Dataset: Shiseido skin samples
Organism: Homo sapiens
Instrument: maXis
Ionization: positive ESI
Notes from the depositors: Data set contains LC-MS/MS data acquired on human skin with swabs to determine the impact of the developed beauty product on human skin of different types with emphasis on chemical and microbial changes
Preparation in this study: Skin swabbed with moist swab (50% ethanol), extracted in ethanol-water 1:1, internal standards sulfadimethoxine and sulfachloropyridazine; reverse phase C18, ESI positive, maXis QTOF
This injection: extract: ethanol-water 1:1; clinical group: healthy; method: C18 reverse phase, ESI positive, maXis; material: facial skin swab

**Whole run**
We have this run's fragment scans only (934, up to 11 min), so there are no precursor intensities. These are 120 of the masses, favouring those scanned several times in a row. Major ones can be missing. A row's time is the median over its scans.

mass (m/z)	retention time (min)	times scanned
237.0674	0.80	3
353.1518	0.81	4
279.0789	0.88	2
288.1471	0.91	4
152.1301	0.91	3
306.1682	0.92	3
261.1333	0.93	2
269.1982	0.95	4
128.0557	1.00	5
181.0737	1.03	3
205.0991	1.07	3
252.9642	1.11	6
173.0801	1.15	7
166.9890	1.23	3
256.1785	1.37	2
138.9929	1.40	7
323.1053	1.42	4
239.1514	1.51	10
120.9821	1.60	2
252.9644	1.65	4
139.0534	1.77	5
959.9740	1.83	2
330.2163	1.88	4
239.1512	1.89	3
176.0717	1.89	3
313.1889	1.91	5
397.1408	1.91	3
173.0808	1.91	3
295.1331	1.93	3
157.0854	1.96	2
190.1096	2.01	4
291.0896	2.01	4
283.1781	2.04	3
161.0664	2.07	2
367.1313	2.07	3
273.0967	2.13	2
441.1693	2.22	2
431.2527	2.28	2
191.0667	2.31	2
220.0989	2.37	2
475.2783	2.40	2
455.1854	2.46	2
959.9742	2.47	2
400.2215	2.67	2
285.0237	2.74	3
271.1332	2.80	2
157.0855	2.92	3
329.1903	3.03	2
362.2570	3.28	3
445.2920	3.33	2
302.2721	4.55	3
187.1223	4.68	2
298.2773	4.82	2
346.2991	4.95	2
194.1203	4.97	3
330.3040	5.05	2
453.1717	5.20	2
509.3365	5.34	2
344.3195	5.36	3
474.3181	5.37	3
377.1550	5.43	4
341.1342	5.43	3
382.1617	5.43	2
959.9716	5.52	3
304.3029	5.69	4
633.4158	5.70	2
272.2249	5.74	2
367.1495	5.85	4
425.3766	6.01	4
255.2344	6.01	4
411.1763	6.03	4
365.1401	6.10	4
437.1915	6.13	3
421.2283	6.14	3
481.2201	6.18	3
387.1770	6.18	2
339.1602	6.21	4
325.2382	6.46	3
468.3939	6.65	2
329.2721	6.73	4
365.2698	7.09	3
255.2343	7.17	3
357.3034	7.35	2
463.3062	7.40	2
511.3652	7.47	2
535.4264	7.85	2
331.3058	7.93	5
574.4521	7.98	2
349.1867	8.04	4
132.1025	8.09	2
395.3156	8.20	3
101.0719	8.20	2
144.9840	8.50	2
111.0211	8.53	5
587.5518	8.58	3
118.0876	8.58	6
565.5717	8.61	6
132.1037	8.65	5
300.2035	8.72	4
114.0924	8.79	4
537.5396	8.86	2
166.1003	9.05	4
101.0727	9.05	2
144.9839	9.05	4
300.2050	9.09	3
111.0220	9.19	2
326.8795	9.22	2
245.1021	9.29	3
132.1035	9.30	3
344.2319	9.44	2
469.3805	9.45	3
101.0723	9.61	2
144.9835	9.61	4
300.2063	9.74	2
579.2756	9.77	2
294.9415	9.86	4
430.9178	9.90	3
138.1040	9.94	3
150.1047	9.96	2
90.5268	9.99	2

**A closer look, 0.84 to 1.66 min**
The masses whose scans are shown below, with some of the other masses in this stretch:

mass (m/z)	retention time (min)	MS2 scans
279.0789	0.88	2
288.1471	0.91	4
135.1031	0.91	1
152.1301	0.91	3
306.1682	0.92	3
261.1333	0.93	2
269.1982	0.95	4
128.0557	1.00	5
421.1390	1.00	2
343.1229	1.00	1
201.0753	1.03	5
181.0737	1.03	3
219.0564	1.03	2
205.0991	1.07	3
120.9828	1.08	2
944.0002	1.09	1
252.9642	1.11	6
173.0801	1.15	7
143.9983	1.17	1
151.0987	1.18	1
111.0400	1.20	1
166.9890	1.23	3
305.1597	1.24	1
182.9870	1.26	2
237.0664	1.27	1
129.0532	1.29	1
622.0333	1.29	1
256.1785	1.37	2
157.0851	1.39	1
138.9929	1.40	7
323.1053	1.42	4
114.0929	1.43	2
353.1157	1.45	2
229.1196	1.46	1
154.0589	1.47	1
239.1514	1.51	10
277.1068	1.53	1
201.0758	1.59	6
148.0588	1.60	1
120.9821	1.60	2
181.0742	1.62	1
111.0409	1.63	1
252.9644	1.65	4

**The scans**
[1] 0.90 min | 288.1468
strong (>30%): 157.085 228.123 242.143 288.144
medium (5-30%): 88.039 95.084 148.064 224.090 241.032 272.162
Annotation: Neutral losses: CH2O2 to 242.143. Low-mass fragments fit 88.039 C3H6NO2+.

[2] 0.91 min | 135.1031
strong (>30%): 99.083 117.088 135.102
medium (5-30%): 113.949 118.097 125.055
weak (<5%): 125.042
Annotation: Tentative composition C6H15O3+. This scan alone may not settle the call.

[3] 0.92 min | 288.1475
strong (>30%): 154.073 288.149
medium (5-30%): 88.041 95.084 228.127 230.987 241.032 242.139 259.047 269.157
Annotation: Neutral losses: C2H4O2 to 228.127. Low-mass fragments fit 88.041 C3H6NO2+.

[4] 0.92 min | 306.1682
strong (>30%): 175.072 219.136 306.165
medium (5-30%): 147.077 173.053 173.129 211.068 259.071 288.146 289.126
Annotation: Ion formula C12H24N3O6+; adduct and structure open. This scan alone may not settle the call.

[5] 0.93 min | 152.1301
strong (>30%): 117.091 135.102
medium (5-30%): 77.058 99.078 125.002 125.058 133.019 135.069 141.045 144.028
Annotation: Ion C6H18NO3+, likely [M+NH4]+ of C6H14O3; structure open. This scan alone may not settle the call. (p = 0.92).
Annotated peaks:
117.091: C6H13O2+ loss of H2O + NH3
135.102: C6H15O3+ loss of NH3
Candidates for C6H14O3 [M+NH4]+, with the chance of each:
1,1'-oxydi-2-propanol, CC(O)COCC(C)O, p=12%
2-(2-Ethoxyethoxy)ethanol, CCOCCOCCO, p=9%
other, p=79%

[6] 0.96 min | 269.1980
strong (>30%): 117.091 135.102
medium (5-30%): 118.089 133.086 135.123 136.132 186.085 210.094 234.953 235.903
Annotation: Comes out with scan 5, and together they fit one molecule, C6H14O3, as [M+NH4]+ there and [2M+H]+ here. So this ion is probably C12H29O6+.

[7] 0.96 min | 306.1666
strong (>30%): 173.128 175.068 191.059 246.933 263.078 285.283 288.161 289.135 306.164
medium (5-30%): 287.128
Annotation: Ion formula C12H24N3O6+; adduct and structure open. This scan alone may not settle the call.

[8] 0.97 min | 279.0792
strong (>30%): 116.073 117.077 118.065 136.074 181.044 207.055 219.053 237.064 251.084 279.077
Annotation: Tentative composition C16H11N2O3+. This scan alone may not settle the call.

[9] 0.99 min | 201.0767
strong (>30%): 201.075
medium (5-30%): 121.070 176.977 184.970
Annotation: Reads as inorganic or metal-containing ion. This scan alone may not settle the call. (p = 0.78)

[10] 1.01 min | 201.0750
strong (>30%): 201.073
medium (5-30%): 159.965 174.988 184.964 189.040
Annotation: Reads as inorganic or metal-containing ion. This scan alone may not settle the call. (p = 0.78)

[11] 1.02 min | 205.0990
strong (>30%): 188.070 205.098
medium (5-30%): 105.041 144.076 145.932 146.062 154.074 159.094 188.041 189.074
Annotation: Likely Tryptophan, NC(Cc1c[nH]c2ccccc12)C(=O)O (C11H12N2O2, [M+H]+). (p = 0.80).
Annotated peaks:
146.062: C9H8NO+ loss of C2H5NO
159.094: C10H11N2+ tryptophan immonium
188.070: C11H10NO2+ loss of NH3
205.098: precursor
Candidates for C11H12N2O2 [M+H]+, with the chance of each:
Tryptophan, NC(Cc1c[nH]c2ccccc12)C(=O)O, p=80%
other, p=20%

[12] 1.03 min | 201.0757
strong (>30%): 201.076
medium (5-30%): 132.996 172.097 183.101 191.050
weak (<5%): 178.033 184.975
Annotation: Reads as inorganic or metal-containing ion. This scan alone may not settle the call. (p = 0.76)

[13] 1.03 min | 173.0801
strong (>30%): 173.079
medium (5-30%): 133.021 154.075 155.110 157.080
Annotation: Tentative composition C6H14NaO4+. Another ion of the same compound would help confirm this.

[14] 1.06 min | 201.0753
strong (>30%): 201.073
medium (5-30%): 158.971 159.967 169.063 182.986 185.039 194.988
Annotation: Reads as inorganic or metal-containing ion. This scan alone may not settle the call. (p = 0.78)

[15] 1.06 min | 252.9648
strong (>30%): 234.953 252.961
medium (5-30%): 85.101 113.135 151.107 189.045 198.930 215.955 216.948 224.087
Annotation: Reads as inorganic or metal-containing ion. (p = 0.80)

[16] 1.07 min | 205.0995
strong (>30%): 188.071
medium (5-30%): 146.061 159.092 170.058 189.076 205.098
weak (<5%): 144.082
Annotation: Likely Tryptophan, NC(Cc1c[nH]c2ccccc12)C(=O)O (C11H12N2O2, [M+H]+). (p = 0.82).
Annotated peaks:
144.082: C10H10N+ loss of CH3NO2
146.061: C9H8NO+ loss of C2H5NO
159.092: C10H11N2+ tryptophan immonium
188.071: C11H10NO2+ loss of NH3
205.098: precursor
Candidates for C11H12N2O2 [M+H]+, with the chance of each:
Tryptophan, NC(Cc1c[nH]c2ccccc12)C(=O)O, p=82%
other, p=18%

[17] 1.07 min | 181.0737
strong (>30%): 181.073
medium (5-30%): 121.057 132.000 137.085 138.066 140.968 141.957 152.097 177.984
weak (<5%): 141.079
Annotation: Tentative composition C7H9N4O2+.

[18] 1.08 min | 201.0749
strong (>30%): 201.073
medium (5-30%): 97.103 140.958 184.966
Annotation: Reads as inorganic or metal-containing ion. This scan alone may not settle the call. (p = 0.78)

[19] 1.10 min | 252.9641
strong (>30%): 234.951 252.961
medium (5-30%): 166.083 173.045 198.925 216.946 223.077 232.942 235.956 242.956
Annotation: Reads as inorganic or metal-containing ion. (p = 0.80)

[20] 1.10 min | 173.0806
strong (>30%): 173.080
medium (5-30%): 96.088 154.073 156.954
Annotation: Tentative composition C6H14NaO4+. Another ion of the same compound would help confirm this.

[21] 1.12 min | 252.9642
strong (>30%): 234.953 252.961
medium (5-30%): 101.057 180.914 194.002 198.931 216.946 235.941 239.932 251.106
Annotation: Reads as inorganic or metal-containing ion. (p = 0.80)

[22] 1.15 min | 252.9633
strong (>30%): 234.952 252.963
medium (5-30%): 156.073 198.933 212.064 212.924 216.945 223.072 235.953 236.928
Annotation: Reads as inorganic or metal-containing ion. This scan alone may not settle the call. (p = 0.78)

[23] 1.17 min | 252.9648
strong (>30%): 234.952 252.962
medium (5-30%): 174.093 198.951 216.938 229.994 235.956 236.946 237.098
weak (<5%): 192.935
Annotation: Reads as inorganic or metal-containing ion. (p = 0.80)

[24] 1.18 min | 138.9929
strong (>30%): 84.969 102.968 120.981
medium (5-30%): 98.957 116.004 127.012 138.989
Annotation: Probably not a sample metabolite as such: calcium adduct ion, CaCH7O5+. This scan alone may not settle the call. (p = 0.76)

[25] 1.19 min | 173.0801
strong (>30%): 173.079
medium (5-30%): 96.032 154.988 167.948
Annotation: Tentative composition C6H14NaO4+. Another ion of the same compound would help confirm this.

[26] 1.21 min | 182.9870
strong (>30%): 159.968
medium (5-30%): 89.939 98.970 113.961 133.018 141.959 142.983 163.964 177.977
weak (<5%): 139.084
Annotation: Reads as inorganic or metal-containing ion. (p = 0.80)

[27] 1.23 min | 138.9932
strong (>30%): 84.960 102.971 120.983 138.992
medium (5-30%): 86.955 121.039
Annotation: Probably not a sample metabolite as such: calcium adduct ion, CaCH7O5+. (p = 0.79)

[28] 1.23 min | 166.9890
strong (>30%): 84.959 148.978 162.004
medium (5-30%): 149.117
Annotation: Reads as inorganic or metal-containing ion. This scan alone may not settle the call. (p = 0.68)

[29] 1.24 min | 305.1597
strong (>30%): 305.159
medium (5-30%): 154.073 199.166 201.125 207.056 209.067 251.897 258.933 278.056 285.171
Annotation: Tentative composition C12H26NaO7+. Another ion of the same compound would help confirm this.

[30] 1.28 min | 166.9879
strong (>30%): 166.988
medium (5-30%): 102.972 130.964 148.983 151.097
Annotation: Reads as inorganic or metal-containing ion. (p = 0.80)

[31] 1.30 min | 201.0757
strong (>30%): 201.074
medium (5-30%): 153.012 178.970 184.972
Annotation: Reads as inorganic or metal-containing ion. This scan alone may not settle the call. (p = 0.76)

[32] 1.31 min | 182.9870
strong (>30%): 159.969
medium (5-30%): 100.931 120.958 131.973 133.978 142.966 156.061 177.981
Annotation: Tentative composition C9H4NaOS+. This scan alone may not settle the call. Much of the strong signal is not assigned to this ion.

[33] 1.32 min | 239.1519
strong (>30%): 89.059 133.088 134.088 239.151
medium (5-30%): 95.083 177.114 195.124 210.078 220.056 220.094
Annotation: Ion formula C10H23O6+; adduct and structure open. This scan alone may not settle the call. Much of the strong signal is not assigned to this ion.

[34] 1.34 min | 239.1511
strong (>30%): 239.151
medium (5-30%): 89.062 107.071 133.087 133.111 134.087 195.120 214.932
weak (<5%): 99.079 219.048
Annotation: Tentative composition C10H23O6+.

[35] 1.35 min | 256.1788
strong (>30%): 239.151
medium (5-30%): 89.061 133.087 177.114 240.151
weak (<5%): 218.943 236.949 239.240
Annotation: Likely pentaethylene glycol, OCCOCCOCCOCCOCCO (C10H22O6, [M+NH4]+). (p = 0.90).
Annotated peaks:
89.061: C4H9O2+
133.087: C6H13O3+
177.114: C8H17O4+
239.151: C10H23O6+ loss of NH3
Candidates for C10H22O6 [M+NH4]+, with the chance of each:
pentaethylene glycol, OCCOCCOCCOCCOCCO, p=90%
other, p=10%

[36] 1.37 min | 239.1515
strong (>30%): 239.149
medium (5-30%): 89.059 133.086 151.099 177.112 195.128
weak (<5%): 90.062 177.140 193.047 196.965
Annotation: Likely pentaethylene glycol, OCCOCCOCCOCCOCCO (C10H22O6, [M+H]+). This scan alone may not settle the call. (p = 0.78).
Annotated peaks:
89.059: C4H9O2+
133.086: C6H13O3+
177.112: C8H17O4+ loss of C2H6O2
239.149: precursor
Candidates for C10H22O6 [M+H]+, with the chance of each:
pentaethylene glycol, OCCOCCOCCOCCOCCO, p=78%
other, p=22%

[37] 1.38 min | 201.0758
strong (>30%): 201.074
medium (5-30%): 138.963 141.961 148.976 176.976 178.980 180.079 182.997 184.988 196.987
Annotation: Reads as inorganic or metal-containing ion. This scan alone may not settle the call. (p = 0.59)

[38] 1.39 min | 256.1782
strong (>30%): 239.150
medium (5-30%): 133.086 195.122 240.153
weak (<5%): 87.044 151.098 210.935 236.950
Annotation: Likely pentaethylene glycol, OCCOCCOCCOCCOCCO (C10H22O6, [M+NH4]+). (p = 0.90).
Annotated peaks:
133.086: C6H13O3+
195.122: C8H19O5+ loss of C2H7NO
239.150: C10H23O6+ loss of NH3
Candidates for C10H22O6 [M+NH4]+, with the chance of each:
pentaethylene glycol, OCCOCCOCCOCCOCCO, p=90%
other, p=10%

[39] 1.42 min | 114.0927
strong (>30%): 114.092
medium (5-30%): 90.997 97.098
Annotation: Ion formula C6H12NO+; adduct and structure open. This scan alone may not settle the call.

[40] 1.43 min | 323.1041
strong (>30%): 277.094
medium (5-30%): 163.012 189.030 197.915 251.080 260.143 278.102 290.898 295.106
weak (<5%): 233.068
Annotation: Tentative composition C18H15N2O4+. This scan alone may not settle the call. (p = 0.72).
Annotated peaks:
189.030: C9H5N2O3+
251.080: C15H11N2O2+ loss of C3H4O2
277.094: C17H13N2O2+ loss of CH2O2
295.106: C17H15N2O3+ loss of CO
Candidates for C18H14N2O4 [M+H]+, with the chance of each:
CC(C(=O)O)N1C(=O)c2ccccc2N2C(=O)c3ccccc3C21 (in silico), p=12%
other, p=88%

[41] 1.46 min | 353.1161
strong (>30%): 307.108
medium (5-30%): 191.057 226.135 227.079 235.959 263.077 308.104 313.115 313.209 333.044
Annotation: Tentative composition C19H17N2O5+. This scan alone may not settle the call. (p = 0.74).
Annotated peaks:
307.108: C18H15N2O3+ loss of CH2O2

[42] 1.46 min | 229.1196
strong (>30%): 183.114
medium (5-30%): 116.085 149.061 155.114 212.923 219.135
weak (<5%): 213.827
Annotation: Ion C10H17N2O4+, likely [M+H]+ of C10H16N2O4; structure open. This scan alone may not settle the call. (p = 0.87).
Annotated peaks:
149.061: C9H9O2+
183.114: C9H15N2O2+ loss of CH2O2

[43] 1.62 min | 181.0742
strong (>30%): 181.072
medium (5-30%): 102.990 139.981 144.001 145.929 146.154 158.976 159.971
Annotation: Tentative composition C7H9N4O2+. This scan alone may not settle the call.

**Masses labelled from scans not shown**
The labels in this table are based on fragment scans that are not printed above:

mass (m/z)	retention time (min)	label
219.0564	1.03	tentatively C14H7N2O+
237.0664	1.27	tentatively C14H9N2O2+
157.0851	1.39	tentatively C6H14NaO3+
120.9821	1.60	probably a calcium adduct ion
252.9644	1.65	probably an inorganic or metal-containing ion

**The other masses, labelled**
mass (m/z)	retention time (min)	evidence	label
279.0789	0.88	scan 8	tentatively C16H11N2O3+
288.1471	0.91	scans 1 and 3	unlabelled
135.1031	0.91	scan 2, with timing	probably [M+H]+ of the molecule that gives 152.1301 (C6H14O3)
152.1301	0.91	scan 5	probably C6H14O3 [M+NH4]+
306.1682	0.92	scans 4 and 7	probably C12H24N3O6+
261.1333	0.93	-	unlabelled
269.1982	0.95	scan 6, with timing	probably [2M+H]+ of the molecule that gives 152.1301 (C6H14O3)
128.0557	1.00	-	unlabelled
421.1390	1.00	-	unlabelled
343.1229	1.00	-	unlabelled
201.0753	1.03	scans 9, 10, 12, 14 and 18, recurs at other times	probably an inorganic or metal-containing ion (perhaps background, or a peak's tail)
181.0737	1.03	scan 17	tentatively C7H9N4O2+
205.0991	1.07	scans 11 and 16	likely Tryptophan, C11H12N2O2 [M+H]+
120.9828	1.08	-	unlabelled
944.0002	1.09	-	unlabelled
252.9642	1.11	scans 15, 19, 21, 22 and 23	probably an inorganic or metal-containing ion
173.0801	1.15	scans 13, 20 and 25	tentatively C6H14NaO4+
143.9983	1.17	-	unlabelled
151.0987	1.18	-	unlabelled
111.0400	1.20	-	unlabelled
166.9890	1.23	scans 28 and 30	probably an inorganic or metal-containing ion
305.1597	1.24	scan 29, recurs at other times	tentatively C12H26NaO7+ (perhaps background, or a peak's tail)
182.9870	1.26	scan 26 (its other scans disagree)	probably an inorganic or metal-containing ion
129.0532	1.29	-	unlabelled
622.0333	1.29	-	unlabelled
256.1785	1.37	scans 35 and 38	likely pentaethylene glycol, C10H22O6 [M+NH4]+, usually a lab contaminant
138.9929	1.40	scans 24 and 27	probably a calcium adduct ion
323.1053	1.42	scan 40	tentatively C18H15N2O4+
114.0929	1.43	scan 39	probably C6H12NO+
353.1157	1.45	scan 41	tentatively C19H17N2O5+
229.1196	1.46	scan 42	probably C10H16N2O4 [M+H]+
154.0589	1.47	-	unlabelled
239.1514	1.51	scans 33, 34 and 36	likely pentaethylene glycol, C10H22O6 [M+H]+, usually a lab contaminant
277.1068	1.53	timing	probably [M+K]+ of the molecule that gives 239.1514 (likely pentaethylene glycol), usually a lab contaminant
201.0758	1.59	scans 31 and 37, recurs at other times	probably an inorganic or metal-containing ion (perhaps background, or a peak's tail)
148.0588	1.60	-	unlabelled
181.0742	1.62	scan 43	tentatively C7H9N4O2+
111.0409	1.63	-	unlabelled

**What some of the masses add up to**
- At 0.91 min, 3 masses probably come from one molecule, C6H14O3: 152.1301 [M+NH4]+, 135.1031 [M+H]+ and 269.1982 [2M+H]+.
- At 1.51 min, 2 masses probably come from one molecule, likely pentaethylene glycol (C10H22O6), usually a lab contaminant: 239.1514 [M+H]+ and 277.1068 [M+K]+.